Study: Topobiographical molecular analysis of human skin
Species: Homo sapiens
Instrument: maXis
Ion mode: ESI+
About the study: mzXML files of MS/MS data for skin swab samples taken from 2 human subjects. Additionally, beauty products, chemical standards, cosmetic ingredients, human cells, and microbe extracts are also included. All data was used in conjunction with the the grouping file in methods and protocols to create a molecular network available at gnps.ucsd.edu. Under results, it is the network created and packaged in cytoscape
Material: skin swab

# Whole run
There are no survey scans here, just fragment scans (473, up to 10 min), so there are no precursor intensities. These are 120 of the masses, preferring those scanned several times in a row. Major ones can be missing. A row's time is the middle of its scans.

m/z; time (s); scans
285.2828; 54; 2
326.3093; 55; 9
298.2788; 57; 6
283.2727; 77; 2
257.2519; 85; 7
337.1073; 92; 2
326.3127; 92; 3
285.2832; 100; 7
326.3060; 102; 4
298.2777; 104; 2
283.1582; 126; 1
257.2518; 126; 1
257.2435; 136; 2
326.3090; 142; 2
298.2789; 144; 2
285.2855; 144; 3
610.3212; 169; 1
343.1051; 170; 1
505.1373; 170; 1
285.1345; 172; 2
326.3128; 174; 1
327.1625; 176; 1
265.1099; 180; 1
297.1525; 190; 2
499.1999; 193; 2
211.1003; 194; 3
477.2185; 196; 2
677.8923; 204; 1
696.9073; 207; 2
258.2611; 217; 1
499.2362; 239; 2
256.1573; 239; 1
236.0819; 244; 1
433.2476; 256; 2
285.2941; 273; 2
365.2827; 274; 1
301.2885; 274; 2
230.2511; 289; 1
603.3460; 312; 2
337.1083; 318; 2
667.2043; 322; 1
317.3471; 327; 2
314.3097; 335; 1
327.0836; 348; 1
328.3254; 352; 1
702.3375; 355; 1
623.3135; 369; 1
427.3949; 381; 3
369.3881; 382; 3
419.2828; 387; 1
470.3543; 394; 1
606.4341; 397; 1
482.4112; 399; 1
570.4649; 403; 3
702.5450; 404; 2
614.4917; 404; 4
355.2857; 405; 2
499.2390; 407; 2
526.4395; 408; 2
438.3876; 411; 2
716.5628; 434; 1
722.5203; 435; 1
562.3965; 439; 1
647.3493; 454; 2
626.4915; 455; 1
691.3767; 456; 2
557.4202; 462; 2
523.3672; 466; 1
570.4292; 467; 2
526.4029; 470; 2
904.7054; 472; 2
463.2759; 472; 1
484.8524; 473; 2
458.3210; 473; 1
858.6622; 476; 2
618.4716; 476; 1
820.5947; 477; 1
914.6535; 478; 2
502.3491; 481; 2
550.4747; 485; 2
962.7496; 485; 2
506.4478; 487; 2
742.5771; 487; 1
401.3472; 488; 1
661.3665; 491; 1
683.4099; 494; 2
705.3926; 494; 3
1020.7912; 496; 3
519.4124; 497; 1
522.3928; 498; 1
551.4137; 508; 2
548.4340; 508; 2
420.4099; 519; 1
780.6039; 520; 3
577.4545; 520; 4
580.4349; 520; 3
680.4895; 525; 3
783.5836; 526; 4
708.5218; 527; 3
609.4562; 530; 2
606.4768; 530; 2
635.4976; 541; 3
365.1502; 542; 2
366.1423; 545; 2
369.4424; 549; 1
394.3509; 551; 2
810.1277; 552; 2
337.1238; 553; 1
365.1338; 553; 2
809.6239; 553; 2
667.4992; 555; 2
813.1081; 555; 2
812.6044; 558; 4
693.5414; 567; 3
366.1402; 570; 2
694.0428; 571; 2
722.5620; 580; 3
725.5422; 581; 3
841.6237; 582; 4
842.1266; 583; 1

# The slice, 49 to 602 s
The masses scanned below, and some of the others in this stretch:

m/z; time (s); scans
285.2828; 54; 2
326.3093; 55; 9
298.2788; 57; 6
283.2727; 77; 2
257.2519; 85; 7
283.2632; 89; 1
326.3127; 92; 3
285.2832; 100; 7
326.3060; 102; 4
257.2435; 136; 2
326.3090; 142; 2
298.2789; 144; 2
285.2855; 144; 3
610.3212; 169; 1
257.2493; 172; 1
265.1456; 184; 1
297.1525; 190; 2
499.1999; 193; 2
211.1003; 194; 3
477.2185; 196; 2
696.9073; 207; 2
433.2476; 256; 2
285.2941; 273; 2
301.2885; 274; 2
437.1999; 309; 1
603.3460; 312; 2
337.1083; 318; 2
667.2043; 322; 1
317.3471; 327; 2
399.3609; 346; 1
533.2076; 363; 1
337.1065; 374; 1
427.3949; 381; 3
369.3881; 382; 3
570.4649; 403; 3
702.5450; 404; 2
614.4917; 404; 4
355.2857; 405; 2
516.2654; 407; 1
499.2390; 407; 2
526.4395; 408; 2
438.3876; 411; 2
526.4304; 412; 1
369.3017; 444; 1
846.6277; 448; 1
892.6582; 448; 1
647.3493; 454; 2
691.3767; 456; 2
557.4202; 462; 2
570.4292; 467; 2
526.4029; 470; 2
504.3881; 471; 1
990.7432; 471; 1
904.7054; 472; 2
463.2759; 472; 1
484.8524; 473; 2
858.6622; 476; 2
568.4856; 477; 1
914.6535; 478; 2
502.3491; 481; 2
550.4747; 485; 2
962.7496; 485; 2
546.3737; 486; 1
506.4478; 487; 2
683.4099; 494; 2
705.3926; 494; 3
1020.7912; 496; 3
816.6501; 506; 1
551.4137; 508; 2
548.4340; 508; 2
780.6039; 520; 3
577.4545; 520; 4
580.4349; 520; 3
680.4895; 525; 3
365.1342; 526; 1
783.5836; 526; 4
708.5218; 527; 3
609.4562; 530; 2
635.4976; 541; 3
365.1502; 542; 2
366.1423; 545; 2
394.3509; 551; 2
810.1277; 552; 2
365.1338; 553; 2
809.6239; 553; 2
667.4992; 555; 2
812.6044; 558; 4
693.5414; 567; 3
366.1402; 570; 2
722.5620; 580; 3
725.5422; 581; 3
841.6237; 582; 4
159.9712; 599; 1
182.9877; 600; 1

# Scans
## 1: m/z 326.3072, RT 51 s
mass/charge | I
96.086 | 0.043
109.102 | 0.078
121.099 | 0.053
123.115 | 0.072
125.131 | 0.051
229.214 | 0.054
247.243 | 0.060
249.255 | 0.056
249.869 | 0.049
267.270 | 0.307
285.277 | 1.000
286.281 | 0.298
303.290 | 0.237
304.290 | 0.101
Composition C20H40NO2+; not identified further. Confidence 0.95.
Annotated peaks:
- 285.277 = C18H37O2+
- 267.270 = C18H35O+
- 249.255 = C18H33+
- 247.243 = C18H31+
- 229.214 = C14H29O2+
- 125.131 = C9H17+
- 123.115 = C9H15+
- 121.099 = C9H13+
- 109.102 = C8H13+

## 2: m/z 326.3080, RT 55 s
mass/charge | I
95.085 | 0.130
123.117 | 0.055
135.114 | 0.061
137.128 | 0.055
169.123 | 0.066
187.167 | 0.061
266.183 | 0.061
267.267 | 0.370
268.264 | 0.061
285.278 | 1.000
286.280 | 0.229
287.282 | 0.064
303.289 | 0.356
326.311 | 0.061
Composition C20H40NO2+; not identified further. Confidence 0.95.
Annotated peaks:
- 285.278 = C18H37O2+
- 268.264 = C17H34NO+
- 267.267 = C18H35O+
- 187.167 = C11H23O2+
- 169.123 = C10H17O2+
- 135.114 = C10H15+
- 123.117 = C9H15+
- 95.085 = C7H11+

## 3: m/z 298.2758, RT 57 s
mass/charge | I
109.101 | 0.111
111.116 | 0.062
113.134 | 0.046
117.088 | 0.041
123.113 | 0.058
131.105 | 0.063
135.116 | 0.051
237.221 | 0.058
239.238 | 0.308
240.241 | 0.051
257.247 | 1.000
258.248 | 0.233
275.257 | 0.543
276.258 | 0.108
Composition C18H36NO2+; not identified further. Confidence 0.95.
Annotated peaks:
- 257.247 = C16H33O2+
- 239.238 = C16H31O+
- 237.221 = C16H29O+
- 135.116 = C10H15+
- 131.105 = C7H15O2+
- 113.134 = C8H17+
- 111.116 = C8H15+
- 109.101 = C8H13+

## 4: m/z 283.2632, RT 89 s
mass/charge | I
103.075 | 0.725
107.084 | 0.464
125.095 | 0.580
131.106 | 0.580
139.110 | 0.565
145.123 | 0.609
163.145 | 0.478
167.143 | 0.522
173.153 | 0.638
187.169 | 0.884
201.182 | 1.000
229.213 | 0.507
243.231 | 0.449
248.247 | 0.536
Composition C18H35O2+; not identified further. Confidence 0.97.
Structure candidates for C18H34O2 [M+H]+, most likely first:
- 5-tetradecyloxolan-2-one, CCCCCCCCCCCCCCC1CCC(=O)O1: 0.07
- CCCCCCC=CCCCCCOC(=O)CCCC: 0.06
- none of these: 0.87
Annotated peaks:
- 243.231 = C15H31O2+
- 229.213 = C14H29O2+
- 201.182 = C12H25O2+
- 187.169 = C11H23O2+
- 173.153 = C10H21O2+
- 167.143 = C11H19O+
- 145.123 = C8H17O2+
- 139.110 = C9H15O+
- 131.106 = C7H15O2+
- 125.095 = C8H13O+
- 107.084 = C8H11+
- 103.075 = C5H11O2+

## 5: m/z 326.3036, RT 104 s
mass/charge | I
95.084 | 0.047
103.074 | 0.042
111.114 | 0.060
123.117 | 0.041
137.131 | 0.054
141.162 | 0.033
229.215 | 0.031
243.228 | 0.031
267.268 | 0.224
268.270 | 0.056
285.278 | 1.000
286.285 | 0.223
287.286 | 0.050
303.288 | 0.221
Composition C20H40NO2+; not identified further. Confidence 0.95.
Annotated peaks:
- 285.278 = C18H37O2+
- 267.268 = C18H35O+
- 137.131 = C10H17+
- 123.117 = C9H15+
- 103.074 = C5H11O2+
- 95.084 = C7H11+

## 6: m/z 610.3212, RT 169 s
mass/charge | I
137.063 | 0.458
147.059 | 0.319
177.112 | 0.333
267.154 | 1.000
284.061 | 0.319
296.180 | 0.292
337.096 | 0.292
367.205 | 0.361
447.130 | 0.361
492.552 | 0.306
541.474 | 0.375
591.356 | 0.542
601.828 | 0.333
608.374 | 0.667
Tentative composition C38H44NO6+. This ion alone may not settle the call.

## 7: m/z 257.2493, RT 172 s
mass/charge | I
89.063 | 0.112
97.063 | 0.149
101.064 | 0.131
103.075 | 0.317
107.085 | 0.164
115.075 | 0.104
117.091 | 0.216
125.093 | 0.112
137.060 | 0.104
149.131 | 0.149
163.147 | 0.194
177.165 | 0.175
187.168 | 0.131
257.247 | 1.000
Tentative composition C16H33O2+.

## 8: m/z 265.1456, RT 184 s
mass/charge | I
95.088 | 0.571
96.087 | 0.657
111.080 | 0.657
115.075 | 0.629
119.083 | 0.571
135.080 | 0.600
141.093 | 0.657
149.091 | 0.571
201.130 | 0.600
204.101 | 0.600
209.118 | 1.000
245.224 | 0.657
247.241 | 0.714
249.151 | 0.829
Tentative composition C15H21O4+. A better scan would help confirm this.

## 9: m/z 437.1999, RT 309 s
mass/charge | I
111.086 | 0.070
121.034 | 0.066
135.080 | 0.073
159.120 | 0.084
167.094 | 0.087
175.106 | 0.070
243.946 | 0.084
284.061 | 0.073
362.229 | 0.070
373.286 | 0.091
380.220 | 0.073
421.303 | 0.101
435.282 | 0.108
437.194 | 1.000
Tentative composition C22H27FN4NaO3+. This ion alone may not settle the call.

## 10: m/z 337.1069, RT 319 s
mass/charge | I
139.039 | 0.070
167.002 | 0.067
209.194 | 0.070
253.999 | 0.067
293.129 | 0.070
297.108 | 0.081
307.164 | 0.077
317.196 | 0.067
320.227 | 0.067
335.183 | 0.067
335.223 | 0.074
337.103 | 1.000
Tentative composition C18H18NaO5+. This ion alone may not settle the call.

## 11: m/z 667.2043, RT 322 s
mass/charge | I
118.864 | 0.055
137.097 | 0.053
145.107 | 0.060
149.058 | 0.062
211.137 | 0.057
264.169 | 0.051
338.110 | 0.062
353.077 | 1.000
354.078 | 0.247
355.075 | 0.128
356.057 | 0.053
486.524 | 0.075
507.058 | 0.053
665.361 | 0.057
Tentative composition C32H36NaO14+. A better scan would help confirm this. Confidence 0.78.

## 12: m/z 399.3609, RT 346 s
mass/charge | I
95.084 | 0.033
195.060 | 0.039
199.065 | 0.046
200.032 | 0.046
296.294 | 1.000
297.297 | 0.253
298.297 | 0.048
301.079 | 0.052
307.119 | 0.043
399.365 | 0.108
Likely pendecamaine, CCCCCCCCCCCCCCCC(=O)NCCC[N+](C)(C)CC(=O)[O-] or a close isomer (C23H46N2O3, [M+H]+). Confidence 0.80. Class: Carboxylic acids and derivatives.
Annotated peaks:
- 296.294 = C19H38NO+

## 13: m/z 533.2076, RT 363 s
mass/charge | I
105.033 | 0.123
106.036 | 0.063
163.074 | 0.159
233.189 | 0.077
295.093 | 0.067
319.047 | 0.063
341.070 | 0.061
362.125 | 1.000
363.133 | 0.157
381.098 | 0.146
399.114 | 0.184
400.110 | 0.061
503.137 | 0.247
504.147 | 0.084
Likely C#CCN(Cc1cc2c(=O)[nH]c(C)nc2cc1C)c1ccc(C(=O)NC(CCc2nn[nH]n2)C(=O)O)c(F)c1 (C26H25FN8O4, [M+H]+). A better scan would help confirm this. Confidence 0.72.
Structure candidates for C26H25FN8O4 [M+H]+, most likely first:
- C#CCN(Cc1cc2c(=O)[nH]c(C)nc2cc1C)c1ccc(C(=O)NC(CCc2nn[nH]n2)C(=O)O)c(F)c1: 0.72
- none of these: 0.28

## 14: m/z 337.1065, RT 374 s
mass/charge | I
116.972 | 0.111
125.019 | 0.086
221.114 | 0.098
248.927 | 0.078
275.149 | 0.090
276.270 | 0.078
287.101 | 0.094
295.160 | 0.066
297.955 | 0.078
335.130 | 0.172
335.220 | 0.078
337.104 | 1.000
Tentative composition C18H18NaO5+. This ion alone may not settle the call.

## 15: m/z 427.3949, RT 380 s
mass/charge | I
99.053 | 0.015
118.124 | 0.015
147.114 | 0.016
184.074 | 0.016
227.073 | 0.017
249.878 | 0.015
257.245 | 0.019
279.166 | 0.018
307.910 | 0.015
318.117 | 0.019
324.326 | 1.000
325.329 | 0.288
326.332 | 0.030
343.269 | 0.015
[M+H]+ of C25H50N2O3; a weak lead is carboxymethyl-dimethyl-[3-(octadecanoylamino)propyl]azanium, CCCCCCCCCCCCCCCCCC(=O)NCCC[N+](C)(C)CC(=O)[O-] or something close to it. Confidence 0.68.
Annotated peaks:
- 324.326 = C21H42NO+

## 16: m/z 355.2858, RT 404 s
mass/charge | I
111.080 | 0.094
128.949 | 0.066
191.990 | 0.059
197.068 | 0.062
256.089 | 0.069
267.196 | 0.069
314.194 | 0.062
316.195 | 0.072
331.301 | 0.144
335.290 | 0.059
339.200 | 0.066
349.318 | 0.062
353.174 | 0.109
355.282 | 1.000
Tentative composition C21H39O4+. A better scan would help confirm this.

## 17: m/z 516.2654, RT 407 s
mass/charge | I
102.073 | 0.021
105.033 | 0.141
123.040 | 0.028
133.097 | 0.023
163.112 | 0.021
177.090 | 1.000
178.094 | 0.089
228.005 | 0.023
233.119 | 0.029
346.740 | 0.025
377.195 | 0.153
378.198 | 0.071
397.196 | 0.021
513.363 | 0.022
C28H38NO8+; most likely C28H34O8 as [M+NH4]+. No structure assigned. Confidence 0.89.
Annotated peaks:
- 377.195 = C21H29O6+
- 177.090 = C11H13O2+
- 105.033 = C7H5O+

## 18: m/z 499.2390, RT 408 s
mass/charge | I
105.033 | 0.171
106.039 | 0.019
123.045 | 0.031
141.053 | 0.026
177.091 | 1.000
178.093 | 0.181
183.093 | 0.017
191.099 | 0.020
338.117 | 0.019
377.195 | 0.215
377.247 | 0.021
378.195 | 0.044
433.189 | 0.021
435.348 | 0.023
Elutes with scan 17, and together they fit one molecule, C28H34O8, as [M+NH4]+ there and [M+H]+ here. The ion is then C28H35O8+.
Annotated peaks:
- 377.195 = C21H29O6+
- 177.091 = C11H13O2+
- 105.033 = C7H5O+

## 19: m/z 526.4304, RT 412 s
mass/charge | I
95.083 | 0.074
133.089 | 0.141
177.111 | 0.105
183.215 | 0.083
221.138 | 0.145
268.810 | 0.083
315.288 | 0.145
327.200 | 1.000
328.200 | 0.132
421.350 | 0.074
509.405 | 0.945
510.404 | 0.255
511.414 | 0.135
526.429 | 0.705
C27H60NO8+; most likely C27H56O8 as [M+NH4]+. No structure assigned. Confidence 0.80.
Structure candidates for C27H56O8 [M+NH4]+, most likely first:
- CCCCCCCCCCCCCOCCOCCOCCOCCOCCOCCOCCO: 0.22
- CC(C)CCCCCCCCCCOCCOCCOCCOCCOCCOCCOCCO: 0.08
- none of these: 0.70
Annotated peaks:
- 526.429 = precursor
- 509.405 = C27H57O8+
- 421.350 = C23H49O6+
- 327.200 = C14H31O8+

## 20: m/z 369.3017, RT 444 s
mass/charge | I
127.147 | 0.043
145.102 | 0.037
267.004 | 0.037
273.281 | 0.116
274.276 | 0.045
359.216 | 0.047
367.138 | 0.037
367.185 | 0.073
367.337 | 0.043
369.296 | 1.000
Tentative composition C22H41O4+. A better scan would help confirm this.

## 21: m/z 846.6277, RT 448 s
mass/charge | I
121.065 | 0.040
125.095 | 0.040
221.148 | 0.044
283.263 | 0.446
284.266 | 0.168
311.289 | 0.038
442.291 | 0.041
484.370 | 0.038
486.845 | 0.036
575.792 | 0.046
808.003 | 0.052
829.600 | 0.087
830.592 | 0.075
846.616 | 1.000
Tentative composition C46H89NO10P+. A better scan would help confirm this. Confidence 0.74.
Annotated peaks:
- 846.616 = precursor
- 830.592 = C45H85NO10P+
- 829.600 = C46H86O10P+
- 484.370 = C24H55NO6P+
- 311.289 = C20H39O2+
- 283.263 = C18H35O2+
- 125.095 = C8H13O+
- 121.065 = C8H9O+

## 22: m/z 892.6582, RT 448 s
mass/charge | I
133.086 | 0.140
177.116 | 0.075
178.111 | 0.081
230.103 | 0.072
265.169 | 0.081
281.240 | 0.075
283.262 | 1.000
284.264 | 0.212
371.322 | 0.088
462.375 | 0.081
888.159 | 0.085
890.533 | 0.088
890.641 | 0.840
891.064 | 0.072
Tentative composition C48H93NO11P+. What was isolated is the M+2 isotope of that ion. Confidence 0.50.

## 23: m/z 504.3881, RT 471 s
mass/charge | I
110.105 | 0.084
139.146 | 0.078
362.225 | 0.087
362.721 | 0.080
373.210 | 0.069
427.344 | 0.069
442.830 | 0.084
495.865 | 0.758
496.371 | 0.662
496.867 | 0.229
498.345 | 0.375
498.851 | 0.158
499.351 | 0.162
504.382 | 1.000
Composition C27H54NO7+; not identified further. A better scan would help confirm this. Some main peaks are unassigned, so the spectrum may be mixed.

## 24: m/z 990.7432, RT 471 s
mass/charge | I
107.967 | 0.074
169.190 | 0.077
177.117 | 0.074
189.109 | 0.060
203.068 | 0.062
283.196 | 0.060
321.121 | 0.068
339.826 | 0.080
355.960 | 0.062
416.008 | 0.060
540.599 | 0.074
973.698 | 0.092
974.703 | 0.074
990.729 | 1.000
Tentative composition C54H104NO14+. This ion alone may not settle the call.

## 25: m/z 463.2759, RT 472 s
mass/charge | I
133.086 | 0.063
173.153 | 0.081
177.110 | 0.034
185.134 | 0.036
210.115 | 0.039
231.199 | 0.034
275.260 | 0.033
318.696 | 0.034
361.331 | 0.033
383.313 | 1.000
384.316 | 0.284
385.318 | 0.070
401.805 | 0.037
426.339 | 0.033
[M+Na]+ of C21H44O7S; a weak lead is 2-[2-(2-pentadecoxyethoxy)ethoxy]ethyl hydrogen sulfate, CCCCCCCCCCCCCCCOCCOCCOCCOS(=O)(=O)O or something close to it. Confidence 0.52.
Annotated peaks:
- 383.313 = C21H44NaO4+
- 173.153 = C10H21O2+
- 133.086 = C6H13O3+

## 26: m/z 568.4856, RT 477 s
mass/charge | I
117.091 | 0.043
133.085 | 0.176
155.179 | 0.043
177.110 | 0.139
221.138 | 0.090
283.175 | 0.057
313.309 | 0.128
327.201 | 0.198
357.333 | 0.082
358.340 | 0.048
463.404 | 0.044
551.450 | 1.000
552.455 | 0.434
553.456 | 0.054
[M+NH4]+ of C30H62O8; a weak lead is CCCCCCCCCCCCCCCCOCCOCCOCCOCCOCCOCCOCCO or something close to it. Confidence 0.54. Class: Organooxygen compounds.
Annotated peaks:
- 551.450 = C30H63O8+
- 327.201 = C14H31O8+
- 283.175 = C12H27O7+
- 155.179 = C11H23+
- 117.091 = C6H13O2+

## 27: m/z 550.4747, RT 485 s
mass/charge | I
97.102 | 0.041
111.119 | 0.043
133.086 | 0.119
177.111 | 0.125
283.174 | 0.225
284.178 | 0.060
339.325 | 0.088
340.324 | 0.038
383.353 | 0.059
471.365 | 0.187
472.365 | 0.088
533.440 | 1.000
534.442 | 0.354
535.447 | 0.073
[M+NH4]+ of C30H60O7; a weak lead is CCCCCCCCC=CCCCCCCCCOCCOCCOCCOCCOCCOCCO or something close to it. Confidence 0.52.
Annotated peaks:
- 533.440 = C30H61O7+
- 283.174 = C12H27O7+
- 97.102 = C7H13+

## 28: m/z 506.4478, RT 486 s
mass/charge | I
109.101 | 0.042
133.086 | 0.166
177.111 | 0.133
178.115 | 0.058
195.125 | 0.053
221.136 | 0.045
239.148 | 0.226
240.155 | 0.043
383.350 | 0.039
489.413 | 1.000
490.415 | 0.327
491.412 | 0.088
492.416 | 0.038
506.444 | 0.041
[M+NH4]+ of C28H56O6; a weak lead is CCCCCCCCC=CCCCCCCCCOCCOCCOCCOCCOCCO or something close to it. Confidence 0.57.
Annotated peaks:
- 506.444 = precursor
- 489.413 = C28H57O6+
- 240.155 = C13H22NO3+
- 239.148 = C10H23O6+
- 109.101 = C8H13+

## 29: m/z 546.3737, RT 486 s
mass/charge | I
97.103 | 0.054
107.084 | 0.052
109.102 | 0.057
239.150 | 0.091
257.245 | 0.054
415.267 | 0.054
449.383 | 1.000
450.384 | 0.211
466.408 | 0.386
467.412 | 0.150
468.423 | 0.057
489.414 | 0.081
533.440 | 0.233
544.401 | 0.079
[M+NH4]+ of C25H52O9S; a weak lead is CCCCCCCCCCCCCCCOCCOCCOCCOCCOCCOS(=O)(=O)O or something close to it. Confidence 0.50.
Annotated peaks:
- 449.383 = C25H53O6+
- 257.245 = C16H33O2+
- 109.102 = C8H13+
- 107.084 = C8H11+

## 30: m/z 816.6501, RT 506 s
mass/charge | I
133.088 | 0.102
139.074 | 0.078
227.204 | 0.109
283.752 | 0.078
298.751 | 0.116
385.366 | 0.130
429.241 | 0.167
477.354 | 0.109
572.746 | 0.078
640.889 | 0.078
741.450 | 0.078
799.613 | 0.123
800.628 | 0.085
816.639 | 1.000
Tentative composition C46H90NO10+. A better scan would help confirm this.

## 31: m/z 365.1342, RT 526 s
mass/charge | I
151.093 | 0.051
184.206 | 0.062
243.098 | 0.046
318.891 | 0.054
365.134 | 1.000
Tentative composition C20H22NaO5+. A better scan would help confirm this.

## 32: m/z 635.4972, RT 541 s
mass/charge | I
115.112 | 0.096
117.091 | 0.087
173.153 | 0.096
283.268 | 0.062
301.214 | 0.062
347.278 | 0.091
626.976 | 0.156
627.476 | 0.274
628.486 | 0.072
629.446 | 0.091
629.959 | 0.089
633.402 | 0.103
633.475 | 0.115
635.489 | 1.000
Tentative composition C37H67N2O6+. This ion alone may not settle the call.

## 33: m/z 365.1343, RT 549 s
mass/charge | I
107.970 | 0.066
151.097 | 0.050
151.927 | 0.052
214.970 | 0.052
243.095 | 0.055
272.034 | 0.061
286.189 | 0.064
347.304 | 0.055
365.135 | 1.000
Tentative composition C20H22NaO5+. A better scan would help confirm this.

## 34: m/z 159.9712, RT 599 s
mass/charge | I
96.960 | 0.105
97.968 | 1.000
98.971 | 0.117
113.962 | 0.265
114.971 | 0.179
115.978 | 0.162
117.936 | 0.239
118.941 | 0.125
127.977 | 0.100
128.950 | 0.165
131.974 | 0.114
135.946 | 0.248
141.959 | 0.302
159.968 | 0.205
Reads as inorganic or metal-containing ion. A better scan would help confirm this. Confidence 0.75.

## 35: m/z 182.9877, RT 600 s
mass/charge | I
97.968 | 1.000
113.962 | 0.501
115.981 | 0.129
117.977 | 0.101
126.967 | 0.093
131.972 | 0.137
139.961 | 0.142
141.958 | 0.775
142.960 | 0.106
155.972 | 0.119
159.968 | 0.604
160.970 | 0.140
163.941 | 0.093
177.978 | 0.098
Reads as inorganic or metal-containing ion. Confidence 0.80.

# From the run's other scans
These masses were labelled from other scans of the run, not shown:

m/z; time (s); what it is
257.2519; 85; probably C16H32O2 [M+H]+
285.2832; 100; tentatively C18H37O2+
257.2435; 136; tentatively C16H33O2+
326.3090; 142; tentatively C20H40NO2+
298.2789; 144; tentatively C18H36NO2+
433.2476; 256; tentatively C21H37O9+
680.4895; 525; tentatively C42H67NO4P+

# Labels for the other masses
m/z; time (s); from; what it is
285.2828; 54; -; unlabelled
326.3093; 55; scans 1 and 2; C20H40NO2+
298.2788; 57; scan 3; C18H36NO2+
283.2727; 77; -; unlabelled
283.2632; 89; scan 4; C18H35O2+
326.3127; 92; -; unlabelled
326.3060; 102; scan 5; C20H40NO2+
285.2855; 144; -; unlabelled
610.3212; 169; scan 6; tentatively C38H44NO6+
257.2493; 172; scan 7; tentatively C16H33O2+
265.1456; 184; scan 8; tentatively C15H21O4+
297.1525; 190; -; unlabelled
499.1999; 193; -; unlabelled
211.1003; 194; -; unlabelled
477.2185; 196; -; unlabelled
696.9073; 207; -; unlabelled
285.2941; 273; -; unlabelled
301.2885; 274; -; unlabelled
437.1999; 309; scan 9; tentatively C22H27FN4NaO3+
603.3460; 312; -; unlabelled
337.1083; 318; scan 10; tentatively C18H18NaO5+
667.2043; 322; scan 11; tentatively C32H36NaO14+
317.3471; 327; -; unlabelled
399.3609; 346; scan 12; likely pendecamaine or an isomer, C23H46N2O3 [M+H]+, usually a lab contaminant
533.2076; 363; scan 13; likely C#CCN(Cc1cc2c(=O)[nH]c(C)nc2cc1C)c1ccc(C(=O)NC(CCc2nn[nH]n2)C(=O)O)c(F)c1, C26H25FN8O4 [M+H]+
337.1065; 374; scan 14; tentatively C18H18NaO5+
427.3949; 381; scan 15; tentatively carboxymethyl-dimethyl-[3-(octadecanoylamino)propyl]azanium or an isomer, C25H50N2O3 [M+H]+, usually a lab contaminant
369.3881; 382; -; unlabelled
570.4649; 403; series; likely an ethoxylated polymer, in a series with steps of C2H4O
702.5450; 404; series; likely an ethoxylated polymer, in a series with steps of C2H4O
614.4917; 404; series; likely an ethoxylated polymer, in a series with steps of C2H4O
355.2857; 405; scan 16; tentatively C21H39O4+
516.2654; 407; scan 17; probably C28H34O8 [M+NH4]+
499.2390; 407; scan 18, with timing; probably [M+H]+ of the molecule that gives 516.2654 (C28H34O8)
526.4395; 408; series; likely an ethoxylated polymer, in a series with steps of C2H4O
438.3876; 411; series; likely an ethoxylated polymer, in a series with steps of C2H4O
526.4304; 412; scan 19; probably C27H56O8 [M+NH4]+
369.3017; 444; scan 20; tentatively C22H41O4+
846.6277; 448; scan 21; tentatively C46H89NO10P+
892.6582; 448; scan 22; perhaps an isotope peak of C48H93NO11P+
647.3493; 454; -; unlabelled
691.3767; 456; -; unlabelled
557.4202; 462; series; likely an ethoxylated polymer, in a series with steps of C2H4O
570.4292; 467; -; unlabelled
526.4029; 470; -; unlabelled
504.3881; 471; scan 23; probably C27H54NO7+ (the spectrum may be mixed)
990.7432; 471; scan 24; tentatively C54H104NO14+
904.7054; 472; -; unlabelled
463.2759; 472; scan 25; tentatively 2-[2-(2-pentadecoxyethoxy)ethoxy]ethyl hydrogen sulfate or an isomer, C21H44O7S [M+Na]+, usually a lab contaminant
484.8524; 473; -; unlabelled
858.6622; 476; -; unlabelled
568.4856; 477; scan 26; tentatively CCCCCCCCCCCCCCCCOCCOCCOCCOCCOCCOCCOCCO or an isomer, C30H62O8 [M+NH4]+, usually a lab contaminant
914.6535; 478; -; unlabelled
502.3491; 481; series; likely an ethoxylated polymer, in a series with steps of C2H4O
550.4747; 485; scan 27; tentatively CCCCCCCCC=CCCCCCCCCOCCOCCOCCOCCOCCOCCO or an isomer, C30H60O7 [M+NH4]+, usually a lab contaminant
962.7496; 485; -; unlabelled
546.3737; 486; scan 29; tentatively CCCCCCCCCCCCCCCOCCOCCOCCOCCOCCOS(=O)(=O)O or an isomer, C25H52O9S [M+NH4]+, usually a lab contaminant
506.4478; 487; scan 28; tentatively CCCCCCCCC=CCCCCCCCCOCCOCCOCCOCCOCCO or an isomer, C28H56O6 [M+NH4]+, usually a lab contaminant
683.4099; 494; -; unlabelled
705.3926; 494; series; likely an ethoxylated polymer, in a series with steps of C2H4O
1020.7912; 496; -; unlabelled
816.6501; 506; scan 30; tentatively C46H90NO10+
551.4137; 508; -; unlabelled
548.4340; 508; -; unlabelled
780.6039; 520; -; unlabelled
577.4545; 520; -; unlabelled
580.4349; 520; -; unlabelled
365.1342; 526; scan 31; tentatively C20H22NaO5+
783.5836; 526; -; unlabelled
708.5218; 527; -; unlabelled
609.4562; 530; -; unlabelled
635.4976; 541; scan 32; tentatively C37H67N2O6+
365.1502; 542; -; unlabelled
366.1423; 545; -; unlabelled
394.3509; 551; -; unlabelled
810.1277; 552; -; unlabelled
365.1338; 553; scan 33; tentatively C20H22NaO5+
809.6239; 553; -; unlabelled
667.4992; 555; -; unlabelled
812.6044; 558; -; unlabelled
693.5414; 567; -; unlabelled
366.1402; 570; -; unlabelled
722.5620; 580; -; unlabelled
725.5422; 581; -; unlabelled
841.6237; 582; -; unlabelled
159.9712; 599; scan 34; probably an inorganic or metal-containing ion
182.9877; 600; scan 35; probably an inorganic or metal-containing ion

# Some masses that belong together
- At 407 s, 2 masses probably come from one molecule, C28H34O8: 516.2654 [M+NH4]+ and 499.2390 [M+H]+.